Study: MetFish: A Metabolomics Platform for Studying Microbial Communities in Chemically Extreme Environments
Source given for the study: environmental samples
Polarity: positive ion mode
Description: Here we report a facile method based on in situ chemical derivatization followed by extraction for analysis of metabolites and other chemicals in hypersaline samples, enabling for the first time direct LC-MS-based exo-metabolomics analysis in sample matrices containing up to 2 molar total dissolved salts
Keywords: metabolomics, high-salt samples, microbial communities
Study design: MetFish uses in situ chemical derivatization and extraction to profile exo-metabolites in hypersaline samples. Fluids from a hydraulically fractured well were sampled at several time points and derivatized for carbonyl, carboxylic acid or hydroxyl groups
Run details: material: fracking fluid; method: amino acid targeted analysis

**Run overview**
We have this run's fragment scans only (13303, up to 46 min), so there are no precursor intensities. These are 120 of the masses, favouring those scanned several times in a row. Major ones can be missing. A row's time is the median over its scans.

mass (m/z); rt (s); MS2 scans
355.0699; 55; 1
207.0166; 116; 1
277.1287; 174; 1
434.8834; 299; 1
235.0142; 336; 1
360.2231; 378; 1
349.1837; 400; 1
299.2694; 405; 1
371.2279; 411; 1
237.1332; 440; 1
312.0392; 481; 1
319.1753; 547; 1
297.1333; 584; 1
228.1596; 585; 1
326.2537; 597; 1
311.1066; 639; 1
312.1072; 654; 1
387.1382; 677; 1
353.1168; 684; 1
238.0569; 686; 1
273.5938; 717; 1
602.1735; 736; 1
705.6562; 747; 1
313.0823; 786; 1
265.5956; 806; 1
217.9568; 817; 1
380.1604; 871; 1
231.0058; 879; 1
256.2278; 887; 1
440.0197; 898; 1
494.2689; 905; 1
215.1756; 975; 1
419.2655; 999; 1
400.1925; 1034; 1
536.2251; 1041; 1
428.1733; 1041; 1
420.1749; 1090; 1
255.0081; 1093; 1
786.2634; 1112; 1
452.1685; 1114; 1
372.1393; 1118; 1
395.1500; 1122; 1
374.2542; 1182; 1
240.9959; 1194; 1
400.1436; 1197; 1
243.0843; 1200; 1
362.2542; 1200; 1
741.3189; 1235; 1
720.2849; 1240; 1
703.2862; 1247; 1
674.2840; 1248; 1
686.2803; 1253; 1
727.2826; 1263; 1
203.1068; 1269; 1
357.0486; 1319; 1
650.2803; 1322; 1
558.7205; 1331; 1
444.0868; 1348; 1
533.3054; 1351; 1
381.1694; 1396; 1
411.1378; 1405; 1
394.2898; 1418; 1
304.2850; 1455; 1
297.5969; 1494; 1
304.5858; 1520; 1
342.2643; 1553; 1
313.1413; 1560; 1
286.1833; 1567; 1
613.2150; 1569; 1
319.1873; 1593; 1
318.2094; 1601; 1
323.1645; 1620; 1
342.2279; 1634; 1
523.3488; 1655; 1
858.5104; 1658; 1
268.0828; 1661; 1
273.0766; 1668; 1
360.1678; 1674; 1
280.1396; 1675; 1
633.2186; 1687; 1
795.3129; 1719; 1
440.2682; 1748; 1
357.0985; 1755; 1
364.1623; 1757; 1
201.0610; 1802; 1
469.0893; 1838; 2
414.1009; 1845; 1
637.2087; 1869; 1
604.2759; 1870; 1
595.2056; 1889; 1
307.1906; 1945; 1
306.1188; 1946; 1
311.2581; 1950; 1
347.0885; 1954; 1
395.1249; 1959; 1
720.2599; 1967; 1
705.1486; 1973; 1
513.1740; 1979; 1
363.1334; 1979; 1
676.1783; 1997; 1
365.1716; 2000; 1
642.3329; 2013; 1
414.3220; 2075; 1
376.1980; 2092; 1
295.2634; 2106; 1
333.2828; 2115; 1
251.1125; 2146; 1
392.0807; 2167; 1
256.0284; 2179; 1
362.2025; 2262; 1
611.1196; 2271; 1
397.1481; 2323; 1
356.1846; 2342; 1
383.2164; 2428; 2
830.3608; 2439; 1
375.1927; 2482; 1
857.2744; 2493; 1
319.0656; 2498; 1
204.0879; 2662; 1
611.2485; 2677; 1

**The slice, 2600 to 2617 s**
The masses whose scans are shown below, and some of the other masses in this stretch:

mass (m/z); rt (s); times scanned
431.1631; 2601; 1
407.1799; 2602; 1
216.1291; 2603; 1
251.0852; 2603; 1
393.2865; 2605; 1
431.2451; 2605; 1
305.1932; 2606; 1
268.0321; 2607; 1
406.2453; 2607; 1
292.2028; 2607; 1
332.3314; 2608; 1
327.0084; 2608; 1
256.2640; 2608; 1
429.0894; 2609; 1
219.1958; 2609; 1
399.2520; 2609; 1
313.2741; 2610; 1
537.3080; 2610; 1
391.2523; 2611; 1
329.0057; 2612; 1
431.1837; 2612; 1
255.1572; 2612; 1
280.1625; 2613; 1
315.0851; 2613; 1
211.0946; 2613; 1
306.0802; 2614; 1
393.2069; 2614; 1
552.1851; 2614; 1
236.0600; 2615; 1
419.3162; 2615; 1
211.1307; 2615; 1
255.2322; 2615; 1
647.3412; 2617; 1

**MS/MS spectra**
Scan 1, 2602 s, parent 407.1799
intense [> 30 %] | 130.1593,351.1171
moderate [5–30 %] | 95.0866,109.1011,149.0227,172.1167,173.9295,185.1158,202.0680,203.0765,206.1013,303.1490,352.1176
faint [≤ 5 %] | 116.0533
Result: Low-mass fragments fit 130.1593 C8H20N+, 109.1011 C8H13+, 95.0866 C7H11+. Candidate ion formulas, none certain: C24H27N2O2S+, score 0.32. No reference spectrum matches.

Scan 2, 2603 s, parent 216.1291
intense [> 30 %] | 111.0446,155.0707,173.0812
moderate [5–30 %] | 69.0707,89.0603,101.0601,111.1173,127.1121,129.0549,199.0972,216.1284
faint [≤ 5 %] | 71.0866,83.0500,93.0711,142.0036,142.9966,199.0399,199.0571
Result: No formula scored well. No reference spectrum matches.

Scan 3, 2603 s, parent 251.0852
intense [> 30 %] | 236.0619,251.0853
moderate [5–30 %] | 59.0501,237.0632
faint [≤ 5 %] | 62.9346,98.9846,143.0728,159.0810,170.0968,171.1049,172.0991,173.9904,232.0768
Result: [M+H]+ of C12H14N2O2S: Dansylamide, CN(C)c1cccc2c(S(N)(=O)=O)cccc12, or an isomer much like it. Confidence 0.97. Class: Naphthalenes.
Candidates for C12H14N2O2S [M+H]+, with the chance of each: Dansylamide, CN(C)c1cccc2c(S(N)(=O)=O)cccc12 48%; not listed 52%
Fragment ions: 59.0501 C3H7O+ (C9H8N2OS lost); 236.0619 C11H12N2O2S+•; 251.0853 C12H15N2O2S+ precursor

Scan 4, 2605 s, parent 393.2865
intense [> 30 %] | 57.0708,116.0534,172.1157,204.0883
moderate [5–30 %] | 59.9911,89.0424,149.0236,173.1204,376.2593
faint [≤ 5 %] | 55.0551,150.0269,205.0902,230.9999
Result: Ion formula probably C21H37N4O3+. Another ion of the same compound would help confirm this. Some main peaks are unassigned, so the spectrum may be mixed.

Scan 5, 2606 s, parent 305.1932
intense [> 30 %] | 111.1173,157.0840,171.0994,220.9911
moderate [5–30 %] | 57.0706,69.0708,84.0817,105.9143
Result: Low-mass fragments fit 111.1173 C8H15+, 84.0817 C5H10N+, 69.0708 C5H9+, 57.0706 C4H9+. No formula scored well. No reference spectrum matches.

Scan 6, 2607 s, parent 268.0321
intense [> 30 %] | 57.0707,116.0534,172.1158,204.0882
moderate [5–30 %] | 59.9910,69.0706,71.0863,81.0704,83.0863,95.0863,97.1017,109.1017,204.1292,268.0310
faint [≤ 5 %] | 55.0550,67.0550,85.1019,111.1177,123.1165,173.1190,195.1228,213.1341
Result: Low-mass fragments fit 57.0707 C4H9+. No formula scored well. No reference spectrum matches.

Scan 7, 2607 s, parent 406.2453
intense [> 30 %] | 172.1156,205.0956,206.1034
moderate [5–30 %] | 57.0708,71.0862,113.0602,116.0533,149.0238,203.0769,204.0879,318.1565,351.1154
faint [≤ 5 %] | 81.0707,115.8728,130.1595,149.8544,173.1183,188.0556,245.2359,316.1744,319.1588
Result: Low-mass fragments fit 113.0602 C6H9O2+, 71.0862 C5H11+, 57.0708 C4H9+. Candidate ion formulas, none certain: C20H40NO3S2+, score 0.12. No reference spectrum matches.

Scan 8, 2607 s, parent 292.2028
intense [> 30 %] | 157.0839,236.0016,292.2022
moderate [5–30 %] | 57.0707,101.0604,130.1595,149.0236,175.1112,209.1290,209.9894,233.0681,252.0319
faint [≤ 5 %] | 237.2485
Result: Low-mass fragments fit 130.1595 C8H20N+, 101.0604 C5H9O2+, 57.0707 C4H9+. No formula scored well. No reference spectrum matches.

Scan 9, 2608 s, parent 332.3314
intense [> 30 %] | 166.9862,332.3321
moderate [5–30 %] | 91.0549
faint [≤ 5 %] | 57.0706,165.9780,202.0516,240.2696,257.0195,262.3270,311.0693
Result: The ion is C23H42N+. Some main peaks are unassigned, so the spectrum may be mixed.

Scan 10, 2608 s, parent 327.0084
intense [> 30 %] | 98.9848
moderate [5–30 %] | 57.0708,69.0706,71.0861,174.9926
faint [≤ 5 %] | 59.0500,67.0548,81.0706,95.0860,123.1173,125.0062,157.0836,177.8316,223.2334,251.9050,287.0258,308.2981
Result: The ion is C9H19Cl3O4P+.

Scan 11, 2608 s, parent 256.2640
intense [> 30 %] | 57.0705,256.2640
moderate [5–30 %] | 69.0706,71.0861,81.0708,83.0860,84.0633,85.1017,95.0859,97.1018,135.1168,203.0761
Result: The ion is C16H34NO+. Confidence 0.99.
Fragment ions: 57.0705 C4H9+ (C12H25NO lost); 69.0706 C5H9+ (C11H25NO lost); 71.0861 C5H11+ (C11H23NO lost); 81.0708 C6H9+; 83.0860 C6H11+ (C10H23NO lost); 85.1017 C6H13+ (C10H21NO lost); 95.0859 C7H11+; 97.1018 C7H13+ (C9H21NO lost); 135.1168 C10H15+; 256.2640 C16H34NO+ precursor

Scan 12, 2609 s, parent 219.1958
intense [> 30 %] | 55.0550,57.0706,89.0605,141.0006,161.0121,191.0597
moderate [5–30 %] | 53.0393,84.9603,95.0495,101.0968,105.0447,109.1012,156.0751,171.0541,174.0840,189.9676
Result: The ion is C12H27O3+.

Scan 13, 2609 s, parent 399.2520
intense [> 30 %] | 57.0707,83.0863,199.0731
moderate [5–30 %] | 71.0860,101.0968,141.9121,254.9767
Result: Low-mass fragments fit 101.0968 C6H13O+, 83.0863 C6H11+, 71.0860 C5H11+, 57.0707 C4H9+. No formula scored well. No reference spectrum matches.

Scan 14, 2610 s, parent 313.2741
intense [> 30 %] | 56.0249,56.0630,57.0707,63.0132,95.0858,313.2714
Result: Ion formula probably C19H37O3+. Confidence 0.89.
Fragment ions: 57.0707 C4H9+; 95.0858 C7H11+

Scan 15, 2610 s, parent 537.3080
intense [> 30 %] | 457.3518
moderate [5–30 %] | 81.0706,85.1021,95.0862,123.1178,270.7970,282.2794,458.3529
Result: Neutral losses: SO3 to 457.3518. Low-mass fragments fit 123.1178 C9H15+, 95.0862 C7H11+, 85.1021 C6H13+, 81.0706 C6H9+. No formula scored well. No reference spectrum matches.

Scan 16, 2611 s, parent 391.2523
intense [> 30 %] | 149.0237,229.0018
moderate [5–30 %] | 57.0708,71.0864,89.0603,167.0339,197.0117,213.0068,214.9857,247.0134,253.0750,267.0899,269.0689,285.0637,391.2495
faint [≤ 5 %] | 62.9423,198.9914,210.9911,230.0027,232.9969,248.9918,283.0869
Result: Low-mass fragments fit 89.0603 C4H9O2+, 71.0864 C5H11+, 57.0708 C4H9+. No formula scored well. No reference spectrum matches.

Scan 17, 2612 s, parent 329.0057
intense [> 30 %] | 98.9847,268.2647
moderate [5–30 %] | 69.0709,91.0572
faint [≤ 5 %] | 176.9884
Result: Ion formula probably C9H19Cl3O4P+. The selected precursor is its M+2 isotope peak. Confidence 0.83.

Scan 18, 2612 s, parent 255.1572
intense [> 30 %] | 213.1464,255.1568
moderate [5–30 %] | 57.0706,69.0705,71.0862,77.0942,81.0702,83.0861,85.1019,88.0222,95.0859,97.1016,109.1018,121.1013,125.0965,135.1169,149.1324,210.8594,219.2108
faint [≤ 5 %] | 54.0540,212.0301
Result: Neutral losses: C2H2O to 213.1464. Low-mass fragments fit 135.1169 C10H15+, 97.1016 C7H13+, 85.1019 C6H13+, 83.0861 C6H11+, 71.0862 C5H11+, 69.0705 C5H9+, 57.0706 C4H9+. Candidate ion formulas, none certain: C12H24NaO4+, score 0.09. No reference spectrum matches.

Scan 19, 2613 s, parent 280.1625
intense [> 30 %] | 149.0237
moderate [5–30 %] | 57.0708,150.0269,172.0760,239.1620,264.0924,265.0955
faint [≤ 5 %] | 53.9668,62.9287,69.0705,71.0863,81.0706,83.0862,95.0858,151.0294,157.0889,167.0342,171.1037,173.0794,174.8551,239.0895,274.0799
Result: C16H23O4+; most likely C16H22O4 as [M+H]+. No structure assigned. The selected precursor is its M+1 isotope peak. Confidence 0.91.

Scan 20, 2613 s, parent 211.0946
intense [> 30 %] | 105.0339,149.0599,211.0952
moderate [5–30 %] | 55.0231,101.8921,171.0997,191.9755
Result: Ion formula probably C9H16NaO4+.

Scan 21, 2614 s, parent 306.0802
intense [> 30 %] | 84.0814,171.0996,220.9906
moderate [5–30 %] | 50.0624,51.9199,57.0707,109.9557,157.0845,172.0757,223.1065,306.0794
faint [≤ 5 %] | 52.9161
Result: Candidate ion formulas, none certain: C9H17NNaO9+, score 0.61. The first would be C9H17NO9 as [M+Na]+. Assuming C9H17NNaO9+: fragment formulas: 157.0845 C6H14NaO3+, 84.0814 C5H10N+, 57.0707 C4H9+. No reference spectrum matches.

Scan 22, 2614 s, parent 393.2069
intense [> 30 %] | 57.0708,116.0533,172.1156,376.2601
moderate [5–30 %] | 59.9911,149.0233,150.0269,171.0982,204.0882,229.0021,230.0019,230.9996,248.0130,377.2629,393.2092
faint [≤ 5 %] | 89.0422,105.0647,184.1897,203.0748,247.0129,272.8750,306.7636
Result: Ion formula probably C18H37N2OS3+. Confidence 0.69.
Candidates for C18H36N2OS3 [M+H]+, with the chance of each: CCCCN(CCCC)C(=S)S(=O)C(=S)N(CCCC)CCCC (in silico) 8%; CCCCN(CCCC)C(=O)SSC(=S)N(CCCC)CCCC (in silico) 6%; not listed 86%
Fragment ions: 57.0708 C4H9+; 59.9911 CH2NS+; 116.0533 C5H10NS+; 172.1156 C9H18NS+; 204.0882 C9H18NS2+ (C9H19NOS lost); 393.2092 C18H37N2OS3+ precursor

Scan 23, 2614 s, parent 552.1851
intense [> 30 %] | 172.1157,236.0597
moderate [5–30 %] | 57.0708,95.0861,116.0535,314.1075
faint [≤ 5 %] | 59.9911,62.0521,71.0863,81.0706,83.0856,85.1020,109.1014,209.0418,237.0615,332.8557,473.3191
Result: Candidate ion formulas, none certain: C33H30NO5S+, score 0.50. Assuming C33H30NO5S+: assigned product ions: 314.1075 C14H20NO5S+, 236.0597 C8H14NO5S+, 172.1157 C9H18NS+, 116.0535 C5H10NS+, 109.1014 C8H13+, 95.0861 C7H11+, 85.1020 C6H13+, 83.0856 C6H11+, 81.0706 C6H9+, 71.0863 C5H11+, 59.9911 CH2NS+, 57.0708 C4H9+. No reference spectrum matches.

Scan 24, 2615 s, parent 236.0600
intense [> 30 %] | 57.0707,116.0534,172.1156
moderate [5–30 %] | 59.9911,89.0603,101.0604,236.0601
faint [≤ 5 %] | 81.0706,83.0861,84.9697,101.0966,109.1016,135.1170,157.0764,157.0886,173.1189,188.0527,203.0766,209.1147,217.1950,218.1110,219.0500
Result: Low-mass fragments fit 101.0604 C5H9O2+, 89.0603 C4H9O2+, 57.0707 C4H9+. No formula scored well. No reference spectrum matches.

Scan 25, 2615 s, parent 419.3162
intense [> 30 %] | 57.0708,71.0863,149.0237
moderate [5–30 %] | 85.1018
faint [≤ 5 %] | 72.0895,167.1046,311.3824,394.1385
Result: C26H43O4+; most likely C26H42O4 as [M+H]+. No structure assigned. Confidence 0.99.
Fragment ions: 57.0708 C4H9+; 71.0863 C5H11+; 85.1018 C6H13+; 149.0237 C8H5O3+

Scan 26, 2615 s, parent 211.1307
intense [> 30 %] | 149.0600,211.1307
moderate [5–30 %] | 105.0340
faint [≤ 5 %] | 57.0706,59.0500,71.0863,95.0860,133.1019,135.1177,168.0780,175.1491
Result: Ion formula probably C10H20NaO3+. The call may need more than this one scan.

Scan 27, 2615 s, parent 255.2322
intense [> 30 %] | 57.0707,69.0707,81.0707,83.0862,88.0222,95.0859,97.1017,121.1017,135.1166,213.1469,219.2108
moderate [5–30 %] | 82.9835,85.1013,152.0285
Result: The ion is C16H31O2+. Confidence 1.00.
Fragment ions: 57.0707 C4H9+ (C12H22O2 lost); 69.0707 C5H9+ (C11H22O2 lost); 81.0707 C6H9+ (C10H22O2 lost); 83.0862 C6H11+ (C10H20O2 lost); 85.1013 C6H13+ (C10H18O2 lost); 95.0859 C7H11+ (C9H20O2 lost); 97.1017 C7H13+ (C9H18O2 lost); 121.1017 C9H13+; 135.1166 C10H15+

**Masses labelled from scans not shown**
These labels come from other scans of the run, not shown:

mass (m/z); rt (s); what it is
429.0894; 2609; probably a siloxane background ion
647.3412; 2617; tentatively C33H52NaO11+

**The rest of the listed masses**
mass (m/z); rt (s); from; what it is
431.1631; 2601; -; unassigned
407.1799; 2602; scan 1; unassigned
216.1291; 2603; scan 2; unassigned
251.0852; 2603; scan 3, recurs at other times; Dansylamide or an isomer, C12H14N2O2S [M+H]+ (perhaps background, or a peak's tail)
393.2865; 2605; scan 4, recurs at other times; tentatively C21H37N4O3+ (the spectrum may be mixed) (perhaps background, or a peak's tail)
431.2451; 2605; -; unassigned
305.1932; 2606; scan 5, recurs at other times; unassigned (perhaps background, or a peak's tail)
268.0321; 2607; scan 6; unassigned
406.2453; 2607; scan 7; unassigned
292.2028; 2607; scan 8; unassigned
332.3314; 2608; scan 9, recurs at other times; probably C23H42N+ (the spectrum may be mixed) (perhaps background, or a peak's tail)
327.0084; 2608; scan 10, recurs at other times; probably C9H19Cl3O4P+ (perhaps background, or a peak's tail)
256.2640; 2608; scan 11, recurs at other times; C16H34NO+ (perhaps background, or a peak's tail)
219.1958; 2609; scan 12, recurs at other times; probably C12H27O3+ (perhaps background, or a peak's tail)
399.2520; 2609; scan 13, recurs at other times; unassigned (perhaps background, or a peak's tail)
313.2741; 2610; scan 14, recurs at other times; tentatively C19H37O3+ (perhaps background, or a peak's tail)
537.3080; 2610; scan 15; unassigned
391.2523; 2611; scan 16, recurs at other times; unassigned (perhaps background, or a peak's tail)
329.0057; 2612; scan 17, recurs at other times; perhaps an isotope peak of C9H19Cl3O4P+ (perhaps background, or a peak's tail)
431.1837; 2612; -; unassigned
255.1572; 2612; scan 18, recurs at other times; unassigned (perhaps background, or a peak's tail)
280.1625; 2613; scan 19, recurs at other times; perhaps an isotope peak of C16H23O4+ (perhaps background, or a peak's tail)
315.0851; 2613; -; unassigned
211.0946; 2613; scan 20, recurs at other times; tentatively C9H16NaO4+ (perhaps background, or a peak's tail)
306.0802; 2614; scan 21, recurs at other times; unassigned (perhaps background, or a peak's tail)
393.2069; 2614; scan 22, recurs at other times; tentatively C18H37N2OS3+ (perhaps background, or a peak's tail)
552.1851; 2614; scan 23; unassigned
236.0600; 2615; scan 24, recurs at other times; unassigned (perhaps background, or a peak's tail)
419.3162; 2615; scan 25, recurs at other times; probably C26H42O4 [M+H]+ (perhaps background, or a peak's tail)
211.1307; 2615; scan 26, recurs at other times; tentatively C10H20NaO3+ (perhaps background, or a peak's tail)
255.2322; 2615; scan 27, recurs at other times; C16H31O2+ (perhaps background, or a peak's tail)